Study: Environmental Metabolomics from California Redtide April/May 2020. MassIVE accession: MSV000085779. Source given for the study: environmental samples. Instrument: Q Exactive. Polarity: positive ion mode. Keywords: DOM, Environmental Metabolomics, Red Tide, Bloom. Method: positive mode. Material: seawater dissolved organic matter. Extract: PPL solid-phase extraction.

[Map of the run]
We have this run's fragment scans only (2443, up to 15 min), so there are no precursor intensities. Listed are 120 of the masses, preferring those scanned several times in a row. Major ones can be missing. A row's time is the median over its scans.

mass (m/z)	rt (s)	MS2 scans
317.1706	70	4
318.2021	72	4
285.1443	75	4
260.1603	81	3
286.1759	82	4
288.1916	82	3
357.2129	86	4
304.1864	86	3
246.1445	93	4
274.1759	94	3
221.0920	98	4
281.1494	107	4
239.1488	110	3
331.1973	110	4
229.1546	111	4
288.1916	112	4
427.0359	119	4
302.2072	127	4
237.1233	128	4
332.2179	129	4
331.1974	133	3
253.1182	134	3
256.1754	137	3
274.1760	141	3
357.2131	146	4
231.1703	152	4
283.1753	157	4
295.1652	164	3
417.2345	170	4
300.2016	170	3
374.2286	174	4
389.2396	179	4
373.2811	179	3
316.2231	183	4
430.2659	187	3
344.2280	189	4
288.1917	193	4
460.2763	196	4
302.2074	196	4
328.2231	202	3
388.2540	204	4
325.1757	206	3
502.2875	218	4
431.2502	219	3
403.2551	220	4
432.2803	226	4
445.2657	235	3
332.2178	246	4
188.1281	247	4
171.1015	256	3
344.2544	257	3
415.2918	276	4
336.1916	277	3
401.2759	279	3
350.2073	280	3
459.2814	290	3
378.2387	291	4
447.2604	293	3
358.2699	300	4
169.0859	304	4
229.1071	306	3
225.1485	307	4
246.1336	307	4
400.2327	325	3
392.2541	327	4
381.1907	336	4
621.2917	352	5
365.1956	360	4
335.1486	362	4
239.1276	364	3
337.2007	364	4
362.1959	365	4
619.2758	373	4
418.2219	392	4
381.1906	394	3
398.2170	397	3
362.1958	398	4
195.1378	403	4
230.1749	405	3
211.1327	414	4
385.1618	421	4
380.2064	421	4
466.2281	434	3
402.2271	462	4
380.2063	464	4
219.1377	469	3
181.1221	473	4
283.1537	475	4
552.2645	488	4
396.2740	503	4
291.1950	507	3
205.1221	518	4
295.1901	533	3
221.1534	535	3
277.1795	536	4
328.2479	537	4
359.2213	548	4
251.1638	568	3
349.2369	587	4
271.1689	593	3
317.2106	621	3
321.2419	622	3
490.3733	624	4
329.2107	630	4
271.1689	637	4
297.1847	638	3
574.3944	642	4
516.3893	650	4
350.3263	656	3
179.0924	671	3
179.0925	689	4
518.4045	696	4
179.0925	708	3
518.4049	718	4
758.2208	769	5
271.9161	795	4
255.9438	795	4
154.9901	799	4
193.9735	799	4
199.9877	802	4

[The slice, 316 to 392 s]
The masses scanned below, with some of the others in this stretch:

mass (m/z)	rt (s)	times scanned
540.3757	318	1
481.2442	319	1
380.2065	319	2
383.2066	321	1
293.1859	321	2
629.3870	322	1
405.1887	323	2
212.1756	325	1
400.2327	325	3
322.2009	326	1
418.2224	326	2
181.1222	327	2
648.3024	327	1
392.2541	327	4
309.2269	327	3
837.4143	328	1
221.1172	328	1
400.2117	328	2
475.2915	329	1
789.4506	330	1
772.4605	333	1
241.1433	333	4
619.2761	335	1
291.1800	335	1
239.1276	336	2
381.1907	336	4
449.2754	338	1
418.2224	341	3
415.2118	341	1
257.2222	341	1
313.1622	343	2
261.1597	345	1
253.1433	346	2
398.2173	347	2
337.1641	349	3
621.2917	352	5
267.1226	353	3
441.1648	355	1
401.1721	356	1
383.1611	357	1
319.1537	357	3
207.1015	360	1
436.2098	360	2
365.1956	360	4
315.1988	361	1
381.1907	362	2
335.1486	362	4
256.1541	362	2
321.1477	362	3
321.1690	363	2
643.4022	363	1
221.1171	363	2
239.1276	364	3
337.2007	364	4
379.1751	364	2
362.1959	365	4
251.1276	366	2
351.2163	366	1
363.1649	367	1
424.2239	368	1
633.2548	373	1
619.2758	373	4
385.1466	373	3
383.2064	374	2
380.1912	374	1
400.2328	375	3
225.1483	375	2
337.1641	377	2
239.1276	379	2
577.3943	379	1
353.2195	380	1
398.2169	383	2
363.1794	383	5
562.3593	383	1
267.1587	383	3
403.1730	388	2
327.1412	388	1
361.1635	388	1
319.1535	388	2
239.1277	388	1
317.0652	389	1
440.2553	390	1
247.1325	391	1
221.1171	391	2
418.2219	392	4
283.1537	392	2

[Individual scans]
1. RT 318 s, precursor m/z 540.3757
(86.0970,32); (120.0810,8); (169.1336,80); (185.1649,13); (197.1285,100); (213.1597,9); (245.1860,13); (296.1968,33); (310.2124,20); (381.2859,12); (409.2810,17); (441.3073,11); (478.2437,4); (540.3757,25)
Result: Likely formula C27H49N5O6 ([M+H]+, ion C27H50N5O6+). Class: Polypeptides.
Fragment ions: 86.0970 = C5H12N+; 120.0810 = C8H10N+; 169.1336 = C9H17N2O+; 185.1649 = C10H21N2O+; 197.1285 = C10H17N2O2+; 213.1597 = C11H21N2O2+; 245.1860 = C12H25N2O3+; 296.1968 = C15H26N3O3+; 310.2124 = C16H28N3O3+; 381.2859 = C20H37N4O3+; 409.2810 = C21H37N4O4+; 441.3073 = C22H41N4O5+ (C5H9NO lost); 540.3757 = C27H50N5O6+ (precursor)

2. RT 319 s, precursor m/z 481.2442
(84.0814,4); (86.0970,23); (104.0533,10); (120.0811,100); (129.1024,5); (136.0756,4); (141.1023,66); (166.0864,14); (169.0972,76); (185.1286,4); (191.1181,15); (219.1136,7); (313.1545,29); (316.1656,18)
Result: Likely formula C26H32N4O5 ([M+H]+, ion C26H33N4O5+). Class: Polypeptides.
Chance of each structure for C26H32N4O5 [M+H]+: CC(NC(=O)C1CCCN1)C(=O)NC(Cc1ccccc1)C(=O)NC(Cc1ccccc1)C(=O)O (in silico) (22%); none of these (78%)
Fragment ions: 84.0814 = C5H10N+; 86.0970 = C5H12N+; 120.0811 = C8H10N+; 129.1024 = C6H13N2O+; 141.1023 = C7H13N2O+; 166.0864 = C9H12NO2+; 169.0972 = C8H13N2O2+; 185.1286 = C9H17N2O2+; 191.1181 = C11H15N2O+; 219.1136 = C12H15N2O2+; 313.1545 = C18H21N2O3+; 316.1656 = C17H22N3O3+

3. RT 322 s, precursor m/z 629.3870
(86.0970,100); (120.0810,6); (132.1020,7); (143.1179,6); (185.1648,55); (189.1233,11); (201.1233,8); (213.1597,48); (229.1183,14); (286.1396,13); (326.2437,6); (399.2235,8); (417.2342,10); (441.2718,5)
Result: Likely formula C29H52N6O9 ([M+H]+, ion C29H53N6O9+). Class: Carboxylic acids and derivatives.
Fragment ions: 86.0970 = C5H12N+; 120.0810 = C8H10N+; 132.1020 = C6H14NO2+; 143.1179 = C7H15N2O+; 185.1648 = C10H21N2O+; 189.1233 = C8H17N2O3+; 201.1233 = C9H17N2O3+; 213.1597 = C11H21N2O2+; 229.1183 = C10H17N2O4+; 286.1396 = C12H20N3O5+; 326.2437 = C17H32N3O3+; 399.2235 = C18H31N4O6+; 417.2342 = C18H33N4O7+; 441.2718 = C21H37N4O6+

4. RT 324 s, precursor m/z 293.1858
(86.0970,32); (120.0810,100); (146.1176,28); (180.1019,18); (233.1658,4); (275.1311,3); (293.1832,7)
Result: Likely formula C16H24N2O3 ([M+H]+, ion C16H25N2O3+). Class: Carboxylic acids and derivatives.
Chance of each structure for C16H24N2O3 [M+H]+: COC(=O)C(CC(C)C)NC(=O)C(N)Cc1ccccc1 (46%); COC(=O)C(Cc1ccccc1)NC(=O)C(N)CC(C)C (7%); CCC(C)C(NC(=O)C(N)Cc1ccccc1)C(=O)OC (in silico) (3%); none of these (44%)
Fragment ions: 86.0970 = C5H12N+; 120.0810 = C8H10N+; 146.1176 = C7H16NO2+; 180.1019 = C10H14NO2+; 293.1832 = C16H25N2O3+ (precursor)

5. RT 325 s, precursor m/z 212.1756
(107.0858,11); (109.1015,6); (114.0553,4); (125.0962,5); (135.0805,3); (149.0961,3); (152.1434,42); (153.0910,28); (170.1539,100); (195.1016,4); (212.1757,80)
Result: Likely formula C11H21N3O ([M+H]+, ion C11H22N3O+).
Fragment ions: 107.0858 = C8H11+; 109.1015 = C8H13+; 125.0962 = C8H13O+ (C3H9N3 lost); 152.1434 = C10H18N+ (CH4N2O lost); 170.1539 = C10H20NO+ (CH2N2 lost); 212.1757 = C11H22N3O+ (precursor)

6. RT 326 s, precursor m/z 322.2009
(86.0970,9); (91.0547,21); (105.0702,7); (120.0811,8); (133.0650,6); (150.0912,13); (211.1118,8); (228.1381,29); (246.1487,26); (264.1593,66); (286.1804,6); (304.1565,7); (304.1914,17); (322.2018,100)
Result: Likely formula C18H27NO4 ([M+H]+, ion C18H28NO4+).
Fragment ions: 86.0970 = C5H12N+; 91.0547 = C7H7+; 105.0702 = C8H9+; 120.0811 = C8H10N+; 133.0650 = C9H9O+; 150.0912 = C9H12NO+; 211.1118 = C15H15O+; 228.1381 = C15H18NO+; 246.1487 = C15H20NO2+ (C3H8O2 lost); 264.1593 = C15H22NO3+ (C3H6O lost); 286.1804 = C18H24NO2+ (2 H2O lost); 304.1914 = C18H26NO3+ (H2O lost); 322.2018 = C18H28NO4+ (precursor)

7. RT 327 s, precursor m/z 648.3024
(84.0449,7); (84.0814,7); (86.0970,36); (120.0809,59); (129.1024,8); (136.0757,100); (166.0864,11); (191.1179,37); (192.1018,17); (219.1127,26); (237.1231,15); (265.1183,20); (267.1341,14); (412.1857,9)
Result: Best ion formula, uncertain: C34H42N5O8+. This ion alone may not settle the call.
Fragment ions: 84.0449 = C4H6NO+; 84.0814 = C5H10N+; 86.0970 = C5H12N+; 120.0809 = C8H10N+; 129.1024 = C6H13N2O+; 136.0757 = C8H10NO+; 166.0864 = C9H12NO2+; 191.1179 = C11H15N2O+; 192.1018 = C11H14NO2+; 219.1127 = C12H15N2O2+; 237.1231 = C12H17N2O3+; 265.1183 = C13H17N2O4+; 267.1341 = C13H19N2O4+; 412.1857 = C22H26N3O5+

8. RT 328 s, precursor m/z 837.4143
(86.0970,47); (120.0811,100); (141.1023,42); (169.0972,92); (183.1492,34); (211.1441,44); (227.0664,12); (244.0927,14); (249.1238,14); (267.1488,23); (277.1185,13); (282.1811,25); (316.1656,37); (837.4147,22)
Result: Likely formula C41H56N8O11 ([M+H]+, ion C41H57N8O11+).
Fragment ions: 86.0970 = C5H12N+; 120.0811 = C8H10N+; 141.1023 = C7H13N2O+; 169.0972 = C8H13N2O2+; 183.1492 = C10H19N2O+; 211.1441 = C11H19N2O2+; 227.0664 = C9H11N2O5+; 244.0927 = C9H14N3O5+; 249.1238 = C13H17N2O3+; 267.1488 = C17H19N2O+; 277.1185 = C14H17N2O4+; 282.1811 = C14H24N3O3+; 316.1656 = C17H22N3O3+; 837.4147 = C41H57N8O11+ (precursor)

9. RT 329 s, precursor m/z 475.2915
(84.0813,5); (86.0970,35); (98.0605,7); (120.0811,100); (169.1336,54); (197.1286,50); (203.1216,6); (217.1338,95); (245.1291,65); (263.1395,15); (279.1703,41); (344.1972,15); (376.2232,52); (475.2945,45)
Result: Likely formula C25H38N4O5 ([M+H]+, ion C25H39N4O5+). Class: Polypeptides.
Fragment ions: 84.0813 = C5H10N+; 86.0970 = C5H12N+; 98.0605 = C5H8NO+; 120.0811 = C8H10N+; 169.1336 = C9H17N2O+; 197.1286 = C10H17N2O2+; 217.1338 = C13H17N2O+; 245.1291 = C14H17N2O2+; 263.1395 = C14H19N2O3+; 279.1703 = C15H23N2O3+; 344.1972 = C19H26N3O3+; 376.2232 = C20H30N3O4+ (C5H9NO lost); 475.2945 = C25H39N4O5+ (precursor)

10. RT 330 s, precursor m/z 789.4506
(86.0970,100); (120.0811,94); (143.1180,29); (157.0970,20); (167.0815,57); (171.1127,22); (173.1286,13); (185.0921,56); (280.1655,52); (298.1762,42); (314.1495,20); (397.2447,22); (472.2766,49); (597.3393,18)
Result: Likely formula C38H60N8O10 ([M+H]+, ion C38H61N8O10+). Class: Polypeptides.
Fragment ions: 86.0970 = C5H12N+; 120.0811 = C8H10N+; 143.1180 = C7H15N2O+; 157.0970 = C7H13N2O2+; 167.0815 = C8H11N2O2+; 171.1127 = C8H15N2O2+; 173.1286 = C8H17N2O2+; 185.0921 = C8H13N2O3+; 280.1655 = C14H22N3O3+; 298.1762 = C14H24N3O4+; 314.1495 = C17H20N3O3+; 472.2766 = C21H38N5O7+

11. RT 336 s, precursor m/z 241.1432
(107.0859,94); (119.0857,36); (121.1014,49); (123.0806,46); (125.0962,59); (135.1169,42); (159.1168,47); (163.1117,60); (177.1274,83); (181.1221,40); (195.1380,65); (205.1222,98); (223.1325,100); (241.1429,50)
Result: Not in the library, but it fragments like 3-Butylidene-6,7-dihydroxy-4,5,6,7-tetrahydro-2-benzofuran-1(3H)-one (CCC=Cc1oc(O)c2c1CCC(O)C2O) offset by +16.0313 = +CH4. Formula C13H20O4, [M+H]+. Treat the relationship as a lead only.
Fragment ions: 107.0859 = C8H11+; 119.0857 = C9H11+; 121.1014 = C9H13+; 123.0806 = C8H11O+; 125.0962 = C8H13O+; 135.1169 = C10H15+; 159.1168 = C12H15+; 163.1117 = C11H15O+ (C2H6O3 lost); 177.1274 = C12H17O+ (CH2O2 + H2O lost); 181.1221 = C11H17O2+ (C2H4O2 lost); 195.1380 = C12H19O2+ (CH2O2 lost); 205.1222 = C13H17O2+ (2 H2O lost); 223.1325 = C13H19O3+ (H2O lost); 241.1429 = C13H21O4+ (precursor)

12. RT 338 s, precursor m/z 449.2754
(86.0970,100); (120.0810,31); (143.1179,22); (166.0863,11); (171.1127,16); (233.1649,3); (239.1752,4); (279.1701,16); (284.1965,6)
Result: Likely formula C23H36N4O5 ([M+H]+, ion C23H37N4O5+). Class: Polypeptides.
Fragment ions: 86.0970 = C5H12N+; 120.0810 = C8H10N+; 143.1179 = C7H15N2O+; 166.0863 = C9H12NO2+; 171.1127 = C8H15N2O2+; 279.1701 = C15H23N2O3+; 284.1965 = C14H26N3O3+

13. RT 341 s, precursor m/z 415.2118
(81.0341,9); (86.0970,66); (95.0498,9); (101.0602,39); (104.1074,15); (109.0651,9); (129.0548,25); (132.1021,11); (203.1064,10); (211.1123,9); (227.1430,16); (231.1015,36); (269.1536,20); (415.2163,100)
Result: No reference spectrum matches. No confident formula. Precursor loses C6H10O4 to 269.1536. Low-mass fragments fit 132.1021 C6H14NO2+, 129.0548 C6H9O3+, 109.0651 C7H9O+, 104.1074 C5H14NO+, 101.0602 C5H9O2+, 95.0498 C6H7O+, 86.0970 C5H12N+, 81.0341 C5H5O+.

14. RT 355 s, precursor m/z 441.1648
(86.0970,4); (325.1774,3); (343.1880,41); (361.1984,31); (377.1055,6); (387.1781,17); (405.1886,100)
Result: Likely formula C20H31ClO7 ([M+Na]+, ion C20H31ClNaO7+).
Fragment ions: 343.1880 = C19H28NaO4+ (CH3ClO3 lost); 361.1984 = C19H30NaO5+ (CHClO2 lost); 405.1886 = C20H30NaO7+ (HCl lost)

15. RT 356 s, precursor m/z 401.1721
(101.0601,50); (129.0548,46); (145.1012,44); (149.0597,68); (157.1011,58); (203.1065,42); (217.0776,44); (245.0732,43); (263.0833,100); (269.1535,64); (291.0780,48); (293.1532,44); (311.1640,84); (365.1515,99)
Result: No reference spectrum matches. No confident formula. Precursor loses 2 H2O to 365.1515. Low-mass fragments fit 157.1011 C12H13+, 145.1012 C11H13+, 129.0548 C6H9O3+, 101.0601 C5H9O2+.

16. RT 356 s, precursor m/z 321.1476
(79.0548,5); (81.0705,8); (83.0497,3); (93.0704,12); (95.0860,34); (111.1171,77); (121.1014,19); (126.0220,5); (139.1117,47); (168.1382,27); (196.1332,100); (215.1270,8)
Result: Best ion formula, uncertain: C13H25N2O5S+. Class: Carboxylic acids and derivatives.
Chance of each structure for C13H24N2O5S [M+H]+: CCCCCCC=CC(=O)NCC(=O)NCCS(=O)(=O)O (in silico) (14%); none of these (86%)
Fragment ions: 79.0548 = C6H7+; 81.0705 = C6H9+; 93.0704 = C7H9+; 95.0860 = C7H11+; 111.1171 = C8H15+; 121.1014 = C9H13+; 126.0220 = C2H8NO3S+; 139.1117 = C9H15O+; 168.1382 = C10H18NO+; 196.1332 = C11H18NO2+; 215.1270 = C11H19O4+

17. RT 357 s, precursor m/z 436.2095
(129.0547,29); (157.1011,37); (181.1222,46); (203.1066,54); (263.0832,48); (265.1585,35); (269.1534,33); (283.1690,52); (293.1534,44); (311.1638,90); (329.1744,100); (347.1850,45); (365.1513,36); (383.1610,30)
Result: Appears at about the same time as scan 14, and the two masses fit one molecule, C20H31ClO7, as [M+Na]+ there and [M+NH4]+ here. From this scan alone: Likely calcium adduct ion: CaC17H36N2O8+.

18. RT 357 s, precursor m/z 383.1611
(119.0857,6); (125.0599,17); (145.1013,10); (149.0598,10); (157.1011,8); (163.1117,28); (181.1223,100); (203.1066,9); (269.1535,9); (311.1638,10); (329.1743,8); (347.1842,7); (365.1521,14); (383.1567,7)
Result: Best ion formula, uncertain: C16H28N2NaO5S+. This ion alone may not settle the call.
Fragment ions: 119.0857 = C9H11+; 125.0599 = C7H9O2+; 145.1013 = C11H13+; 149.0598 = C9H9O2+; 157.1011 = C12H13+; 163.1117 = C11H15O+; 181.1223 = C11H17O2+; 203.1066 = C13H15O2+; 269.1535 = C10H25N2O4S+; 311.1638 = C12H27N2O5S+ (C4HNa lost); 365.1521 = C16H26N2NaO4S+ (H2O lost)

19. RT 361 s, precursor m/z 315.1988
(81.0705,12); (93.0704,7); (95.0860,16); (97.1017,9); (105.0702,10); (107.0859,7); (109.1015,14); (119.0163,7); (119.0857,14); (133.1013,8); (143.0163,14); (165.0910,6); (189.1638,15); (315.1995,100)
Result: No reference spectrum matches. Candidate ion formulas, none certain: C17H31O3S+, score 0.51. Assuming C17H31O3S+: peaks explained: 189.1638 C14H21+, 165.0910 C10H13O2+, 143.0163 C6H7O2S+, 133.1013 C10H13+, 119.0857 C9H11+, 119.0163 C4H7O2S+, 109.1015 C8H13+, 107.0859 C8H11+, 105.0702 C8H9+, 97.1017 C7H13+, 95.0860 C7H11+, 93.0704 C7H9+, 81.0705 C6H9+.

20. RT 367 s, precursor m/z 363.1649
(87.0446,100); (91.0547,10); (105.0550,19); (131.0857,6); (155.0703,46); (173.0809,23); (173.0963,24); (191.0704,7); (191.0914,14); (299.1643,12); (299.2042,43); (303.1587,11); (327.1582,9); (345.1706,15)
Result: [M+H]+ of C16H26O9; a weak lead is CC(O)CC(=O)OC(C)CC(=O)OC(C)CC(=O)OC(C)CC(=O)O or something close to it.
Chance of each structure: CC(O)CC(=O)OC(C)CC(=O)OC(C)CC(=O)OC(C)CC(=O)O as [M+H]+ (26%); CC(O)CC(=O)OCC(OC(=O)CC(C)O)C(CO)OC(=O)CC(C)O as [M+H-H2O]+ (4%); CC(O)CC(=O)OCC(O)C(COC(=O)CC(C)O)OC(=O)CC(C)O as [M+H-H2O]+ (4%); none of these (66%)
Fragment ions: 87.0446 = C4H7O2+; 91.0547 = C7H7+; 105.0550 = C4H9O3+; 131.0857 = C10H11+; 155.0703 = C8H11O3+; 173.0809 = C8H13O4+; 173.0963 = C12H13O+; 191.0704 = C11H11O3+; 191.0914 = C8H15O5+

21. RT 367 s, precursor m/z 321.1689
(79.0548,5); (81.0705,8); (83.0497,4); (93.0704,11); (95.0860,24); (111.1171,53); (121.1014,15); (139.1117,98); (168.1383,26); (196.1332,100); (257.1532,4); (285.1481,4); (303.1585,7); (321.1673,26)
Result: The ion is C18H25O5+. A better scan would help confirm this.
Fragment ions: 79.0548 = C6H7+; 81.0705 = C6H9+; 83.0497 = C5H7O+; 93.0704 = C7H9+; 95.0860 = C7H11+; 111.1171 = C8H15+; 121.1014 = C9H13+; 139.1117 = C9H15O+; 257.1532 = C17H21O2+ (CH2O2 + H2O lost); 285.1481 = C18H21O3+ (2 H2O lost); 303.1585 = C18H23O4+ (H2O lost); 321.1673 = C18H25O5+ (precursor)

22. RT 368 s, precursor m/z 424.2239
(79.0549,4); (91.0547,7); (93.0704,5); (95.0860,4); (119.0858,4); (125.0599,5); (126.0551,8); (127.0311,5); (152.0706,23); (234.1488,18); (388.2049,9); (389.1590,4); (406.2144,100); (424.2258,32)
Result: Likely formula C23H34ClNO4 ([M+H]+, ion C23H35ClNO4+).
Fragment ions: 91.0547 = C7H7+; 93.0704 = C7H9+; 125.0599 = C7H9O2+; 126.0551 = C6H8NO2+; 127.0311 = C7H8Cl+; 152.0706 = C8H10NO2+; 234.1488 = C14H20NO2+; 388.2049 = C23H31ClNO2+ (2 H2O lost); 406.2144 = C23H33ClNO3+ (H2O lost); 424.2258 = C23H35ClNO4+ (precursor)

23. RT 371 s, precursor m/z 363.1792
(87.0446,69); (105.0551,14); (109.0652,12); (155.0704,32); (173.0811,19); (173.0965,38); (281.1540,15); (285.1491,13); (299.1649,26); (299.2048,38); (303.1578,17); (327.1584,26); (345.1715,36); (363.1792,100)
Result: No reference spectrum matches. No confident formula. Precursor loses 2 H2O to 327.1584, C2H4O2 to 303.1578, CH2O2 + H2O to 299.1649. Low-mass fragments fit 173.0811 C8H13O4+, 155.0704 C8H11O3+, 109.0652 C7H9O+, 105.0551 C4H9O3+, 87.0446 C4H7O2+.

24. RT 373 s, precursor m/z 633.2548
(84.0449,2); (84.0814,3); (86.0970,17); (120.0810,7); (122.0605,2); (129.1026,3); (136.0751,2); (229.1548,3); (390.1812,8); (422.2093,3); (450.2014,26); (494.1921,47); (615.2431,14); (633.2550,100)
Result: Best ion formula, uncertain: C33H37N4O9+.
Fragment ions: 84.0449 = C4H6NO+; 84.0814 = C5H10N+; 86.0970 = C5H12N+; 120.0810 = C8H10N+; 122.0605 = C7H8NO+; 129.1026 = C6H13N2O+; 136.0751 = C8H10NO+; 229.1548 = C11H21N2O3+; 390.1812 = C23H24N3O3+; 450.2014 = C25H28N3O5+; 494.1921 = C26H28N3O7+; 633.2550 = C33H37N4O9+ (precursor)

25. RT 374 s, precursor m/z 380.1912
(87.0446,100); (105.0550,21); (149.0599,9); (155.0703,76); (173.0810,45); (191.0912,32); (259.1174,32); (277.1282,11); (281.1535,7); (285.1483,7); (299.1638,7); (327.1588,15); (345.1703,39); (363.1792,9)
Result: Tentatively CC(O)CC(=O)OC(C)CC(=O)OC(C)CC(=O)OC(C)CC(=O)O (C16H26O9, [M+NH4]+). Class: Carboxylic acids and derivatives.
Chance of each structure for C16H26O9 [M+NH4]+: CC(O)CC(=O)OC(C)CC(=O)OC(C)CC(=O)OC(C)CC(=O)O (69%); none of these (31%)
Fragment ions: 87.0446 = C4H7O2+; 105.0550 = C4H9O3+; 149.0599 = C9H9O2+; 155.0703 = C8H11O3+; 173.0810 = C8H13O4+; 191.0912 = C8H15O5+; 259.1174 = C12H19O6+; 277.1282 = C12H21O7+

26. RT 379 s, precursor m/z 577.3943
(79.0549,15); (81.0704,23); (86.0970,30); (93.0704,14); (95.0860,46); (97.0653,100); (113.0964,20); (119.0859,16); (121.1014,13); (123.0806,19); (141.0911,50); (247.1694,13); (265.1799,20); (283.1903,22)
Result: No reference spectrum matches. No confident formula. Low-mass fragments fit 141.0911 C8H13O2+, 123.0806 C8H11O+, 121.1014 C9H13+, 119.0859 C9H11+, 113.0964 C7H13O+, 97.0653 C6H9O+, 95.0860 C7H11+, 93.0704 C7H9+, 86.0970 C5H12N+, 81.0704 C6H9+, 79.0549 C6H7+.

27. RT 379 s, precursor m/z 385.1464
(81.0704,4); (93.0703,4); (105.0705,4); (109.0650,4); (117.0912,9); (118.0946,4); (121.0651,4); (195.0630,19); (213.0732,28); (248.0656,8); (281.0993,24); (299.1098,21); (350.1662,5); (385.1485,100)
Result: Comes out with scan 25, and the two masses fit one molecule, C16H26O9, as [M+NH4]+ there and [M+Na]+ here. Going by this scan only: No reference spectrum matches. No confident formula. Low-mass fragments fit 121.0651 C8H9O+, 117.0912 C6H13O2+, 109.0650 C7H9O+, 105.0705 C8H9+, 93.0703 C7H9+, 81.0704 C6H9+.

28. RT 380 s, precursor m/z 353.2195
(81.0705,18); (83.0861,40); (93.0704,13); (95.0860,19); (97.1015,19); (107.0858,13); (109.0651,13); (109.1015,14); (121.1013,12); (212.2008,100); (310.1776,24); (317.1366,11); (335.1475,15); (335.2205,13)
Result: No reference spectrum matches. No confident formula. Precursor loses C2H8NO4P to 212.2008. Low-mass fragments fit 121.1013 C9H13+, 109.1015 C8H13+, 109.0651 C7H9O+, 107.0858 C8H11+, 97.1015 C7H13+, 95.0860 C7H11+, 93.0704 C7H9+, 83.0861 C6H11+, 81.0705 C6H9+.

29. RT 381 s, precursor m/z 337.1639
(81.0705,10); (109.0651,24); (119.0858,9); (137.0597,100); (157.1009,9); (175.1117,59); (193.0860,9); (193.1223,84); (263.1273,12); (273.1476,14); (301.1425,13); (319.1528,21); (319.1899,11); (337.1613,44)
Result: Likely formula C18H24O6 ([M+H]+, ion C18H25O6+).
Fragment ions: 81.0705 = C6H9+; 109.0651 = C7H9O+; 119.0858 = C9H11+; 137.0597 = C8H9O2+; 157.1009 = C12H13+; 175.1117 = C12H15O+; 193.0860 = C11H13O3+; 193.1223 = C12H17O2+; 263.1273 = C15H19O4+ (C3H6O2 lost); 337.1613 = C18H25O6+ (precursor)

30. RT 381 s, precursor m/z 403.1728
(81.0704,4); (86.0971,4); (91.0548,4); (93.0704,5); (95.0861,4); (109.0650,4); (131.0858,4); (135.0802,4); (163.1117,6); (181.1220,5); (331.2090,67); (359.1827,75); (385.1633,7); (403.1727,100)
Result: Likely formula C20H28O7 ([M+Na]+, ion C20H28NaO7+).
Fragment ions: 81.0704 = C6H9+; 91.0548 = C7H7+; 93.0704 = C7H9+; 95.0861 = C7H11+; 109.0650 = C7H9O+; 131.0858 = C10H11+; 135.0802 = C9H11O+; 163.1117 = C11H15O+; 181.1220 = C11H17O2+; 359.1827 = C19H28NaO5+ (CO2 lost); 385.1633 = C20H26NaO6+ (H2O lost); 403.1727 = C20H28NaO7+ (precursor)

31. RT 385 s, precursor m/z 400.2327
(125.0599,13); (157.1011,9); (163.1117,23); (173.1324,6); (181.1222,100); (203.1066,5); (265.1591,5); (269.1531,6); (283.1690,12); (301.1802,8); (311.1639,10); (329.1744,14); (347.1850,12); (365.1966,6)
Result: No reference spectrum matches. Candidate ion formulas, none certain: C20H34NO7+, score 0.88. The first would be C20H30O7 as [M+NH4]+. Assuming C20H34NO7+: fragments: 365.1966 C20H29O6+, 347.1850 C20H27O5+, 329.1744 C20H25O4+, 311.1639 C20H23O3+, 301.1802 C19H25O3+, 283.1690 C19H23O2+, 269.1531 C18H21O2+, 265.1591 C19H21O+, 203.1066 C13H15O2+, 181.1222 C11H17O2+, 173.1324 C13H17+, 163.1117 C11H15O+, 157.1011 C12H13+, 125.0599 C7H9O2+.

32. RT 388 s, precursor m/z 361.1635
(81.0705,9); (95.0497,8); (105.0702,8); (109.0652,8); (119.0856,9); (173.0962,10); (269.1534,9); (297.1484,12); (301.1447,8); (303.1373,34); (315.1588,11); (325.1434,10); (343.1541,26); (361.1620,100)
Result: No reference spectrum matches. No confident formula. Precursor loses H2O to 343.1541, 2 H2O to 325.1434, CH2O2 to 315.1588, CH2O2 + H2O to 297.1484. Low-mass fragments fit 119.0856 C9H11+, 109.0652 C7H9O+, 105.0702 C8H9+, 95.0497 C6H7O+, 81.0705 C6H9+.

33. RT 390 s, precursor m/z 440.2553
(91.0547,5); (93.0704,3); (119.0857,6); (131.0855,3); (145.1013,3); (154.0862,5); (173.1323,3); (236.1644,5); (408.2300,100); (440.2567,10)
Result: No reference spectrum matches. Candidate ion formulas, none certain: C23H39NO5P+, score 0.61. The first would be C23H38NO5P as [M+H]+. Assuming C23H39NO5P+: fragments: 408.2300 C22H35NO4P+, 236.1644 C14H22NO2+, 154.0862 C8H12NO2+, 119.0857 C9H11+, 91.0547 C7H7+. Precursor loses CH4O to 408.2300.

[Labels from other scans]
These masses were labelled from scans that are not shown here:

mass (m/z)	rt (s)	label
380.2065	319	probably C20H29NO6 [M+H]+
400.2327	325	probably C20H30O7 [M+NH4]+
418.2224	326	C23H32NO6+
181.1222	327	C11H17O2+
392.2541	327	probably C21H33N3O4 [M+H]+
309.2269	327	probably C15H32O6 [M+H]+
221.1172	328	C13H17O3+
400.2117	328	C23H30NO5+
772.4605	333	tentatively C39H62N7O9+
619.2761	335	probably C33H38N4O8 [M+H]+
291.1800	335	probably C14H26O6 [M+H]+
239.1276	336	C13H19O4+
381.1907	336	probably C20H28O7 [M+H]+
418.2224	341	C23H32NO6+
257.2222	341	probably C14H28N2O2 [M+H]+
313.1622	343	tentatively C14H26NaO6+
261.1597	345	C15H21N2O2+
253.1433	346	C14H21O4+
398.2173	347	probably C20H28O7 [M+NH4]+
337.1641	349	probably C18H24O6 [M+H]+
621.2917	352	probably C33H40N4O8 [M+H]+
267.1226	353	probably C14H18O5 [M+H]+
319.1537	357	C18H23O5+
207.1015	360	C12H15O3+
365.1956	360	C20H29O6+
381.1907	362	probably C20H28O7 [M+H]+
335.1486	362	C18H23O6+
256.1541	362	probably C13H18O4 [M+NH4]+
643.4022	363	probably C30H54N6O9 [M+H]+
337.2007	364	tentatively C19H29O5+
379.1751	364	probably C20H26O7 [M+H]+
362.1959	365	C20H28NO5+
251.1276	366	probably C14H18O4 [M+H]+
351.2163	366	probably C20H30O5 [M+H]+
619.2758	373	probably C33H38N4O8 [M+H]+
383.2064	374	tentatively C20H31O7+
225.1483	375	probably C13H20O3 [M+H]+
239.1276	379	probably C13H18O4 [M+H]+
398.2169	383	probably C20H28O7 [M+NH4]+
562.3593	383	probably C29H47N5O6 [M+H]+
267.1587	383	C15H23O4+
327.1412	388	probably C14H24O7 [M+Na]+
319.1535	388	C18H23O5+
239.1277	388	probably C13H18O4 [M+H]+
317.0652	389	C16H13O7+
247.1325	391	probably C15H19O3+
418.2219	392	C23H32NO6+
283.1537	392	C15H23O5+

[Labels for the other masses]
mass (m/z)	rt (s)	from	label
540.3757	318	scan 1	probably C27H49N5O6 [M+H]+
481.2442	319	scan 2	probably C26H32N4O5 [M+H]+
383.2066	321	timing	probably [M+H]+ of the molecule that gives 400.2327 (C20H30O7)
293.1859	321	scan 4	probably C16H24N2O3 [M+H]+
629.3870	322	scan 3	probably C29H52N6O9 [M+H]+
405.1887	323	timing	probably [M+Na]+ of the molecule that gives 400.2327 (C20H30O7)
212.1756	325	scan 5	probably C11H21N3O [M+H]+
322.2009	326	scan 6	probably C18H27NO4 [M+H]+
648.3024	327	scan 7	tentatively C34H42N5O8+
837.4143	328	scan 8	probably C41H56N8O11 [M+H]+
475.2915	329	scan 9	probably C25H38N4O5 [M+H]+
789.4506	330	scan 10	probably C38H60N8O10 [M+H]+
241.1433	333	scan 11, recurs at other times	probably C13H20O4 [M+H]+ (perhaps background, or a peak's tail)
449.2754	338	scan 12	probably C23H36N4O5 [M+H]+
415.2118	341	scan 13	no label
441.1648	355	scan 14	probably C20H31ClO7 [M+Na]+
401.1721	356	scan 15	no label
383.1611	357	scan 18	tentatively C16H28N2NaO5S+
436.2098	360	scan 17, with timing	probably [M+NH4]+ of the molecule that gives 441.1648 (C20H31ClO7)
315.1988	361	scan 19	no label
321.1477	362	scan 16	tentatively C13H25N2O5S+
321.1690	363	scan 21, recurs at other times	probably C18H25O5+ (perhaps background, or a peak's tail)
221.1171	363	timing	probably [M+H-H2O]+ of the molecule that gives 256.1541 (C13H18O4)
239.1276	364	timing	probably [M+H]+ of the molecule that gives 256.1541 (C13H18O4)
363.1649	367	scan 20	tentatively CC(O)CC(=O)OC(C)CC(=O)OC(C)CC(=O)OC(C)CC(=O)O or an isomer, C16H26O9 [M+H]+
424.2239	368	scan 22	probably C23H34ClNO4 [M+H]+
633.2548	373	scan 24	tentatively C33H37N4O9+
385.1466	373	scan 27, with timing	probably [M+Na]+ of the molecule that gives 380.1912 (C16H26O9)
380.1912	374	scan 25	tentatively CC(O)CC(=O)OC(C)CC(=O)OC(C)CC(=O)OC(C)CC(=O)O, C16H26O9 [M+NH4]+
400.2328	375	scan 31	no label
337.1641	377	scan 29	probably C18H24O6 [M+H]+
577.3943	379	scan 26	no label
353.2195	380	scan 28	no label
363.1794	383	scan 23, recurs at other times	no label (perhaps background, or a peak's tail)
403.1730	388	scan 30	probably C20H28O7 [M+Na]+
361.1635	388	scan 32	no label
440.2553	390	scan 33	no label
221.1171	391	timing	probably [M+H-H2O]+ of the molecule that gives 239.1277 (C13H18O4)

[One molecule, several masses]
- At 325 s, 3 masses probably come from one molecule, C20H30O7: 400.2327 [M+NH4]+, 383.2066 [M+H]+ and 405.1887 [M+Na]+.
- At 355 s, 2 masses probably come from one molecule, C20H31ClO7: 441.1648 [M+Na]+ and 436.2098 [M+NH4]+.
- At 362 s, 3 masses probably come from one molecule, C13H18O4: 256.1541 [M+NH4]+, 239.1276 [M+H]+ and 221.1171 [M+H-H2O]+.
- At 374 s, 2 masses probably come from one molecule, tentatively CC(O)CC(=O)OC(C)CC(=O)OC(C)CC(=O)OC(C)CC(=O)O (C16H26O9): 380.1912 [M+NH4]+ and 385.1466 [M+Na]+.
- At 388 s, 2 masses probably come from one molecule, C13H18O4: 239.1277 [M+H]+ and 221.1171 [M+H-H2O]+.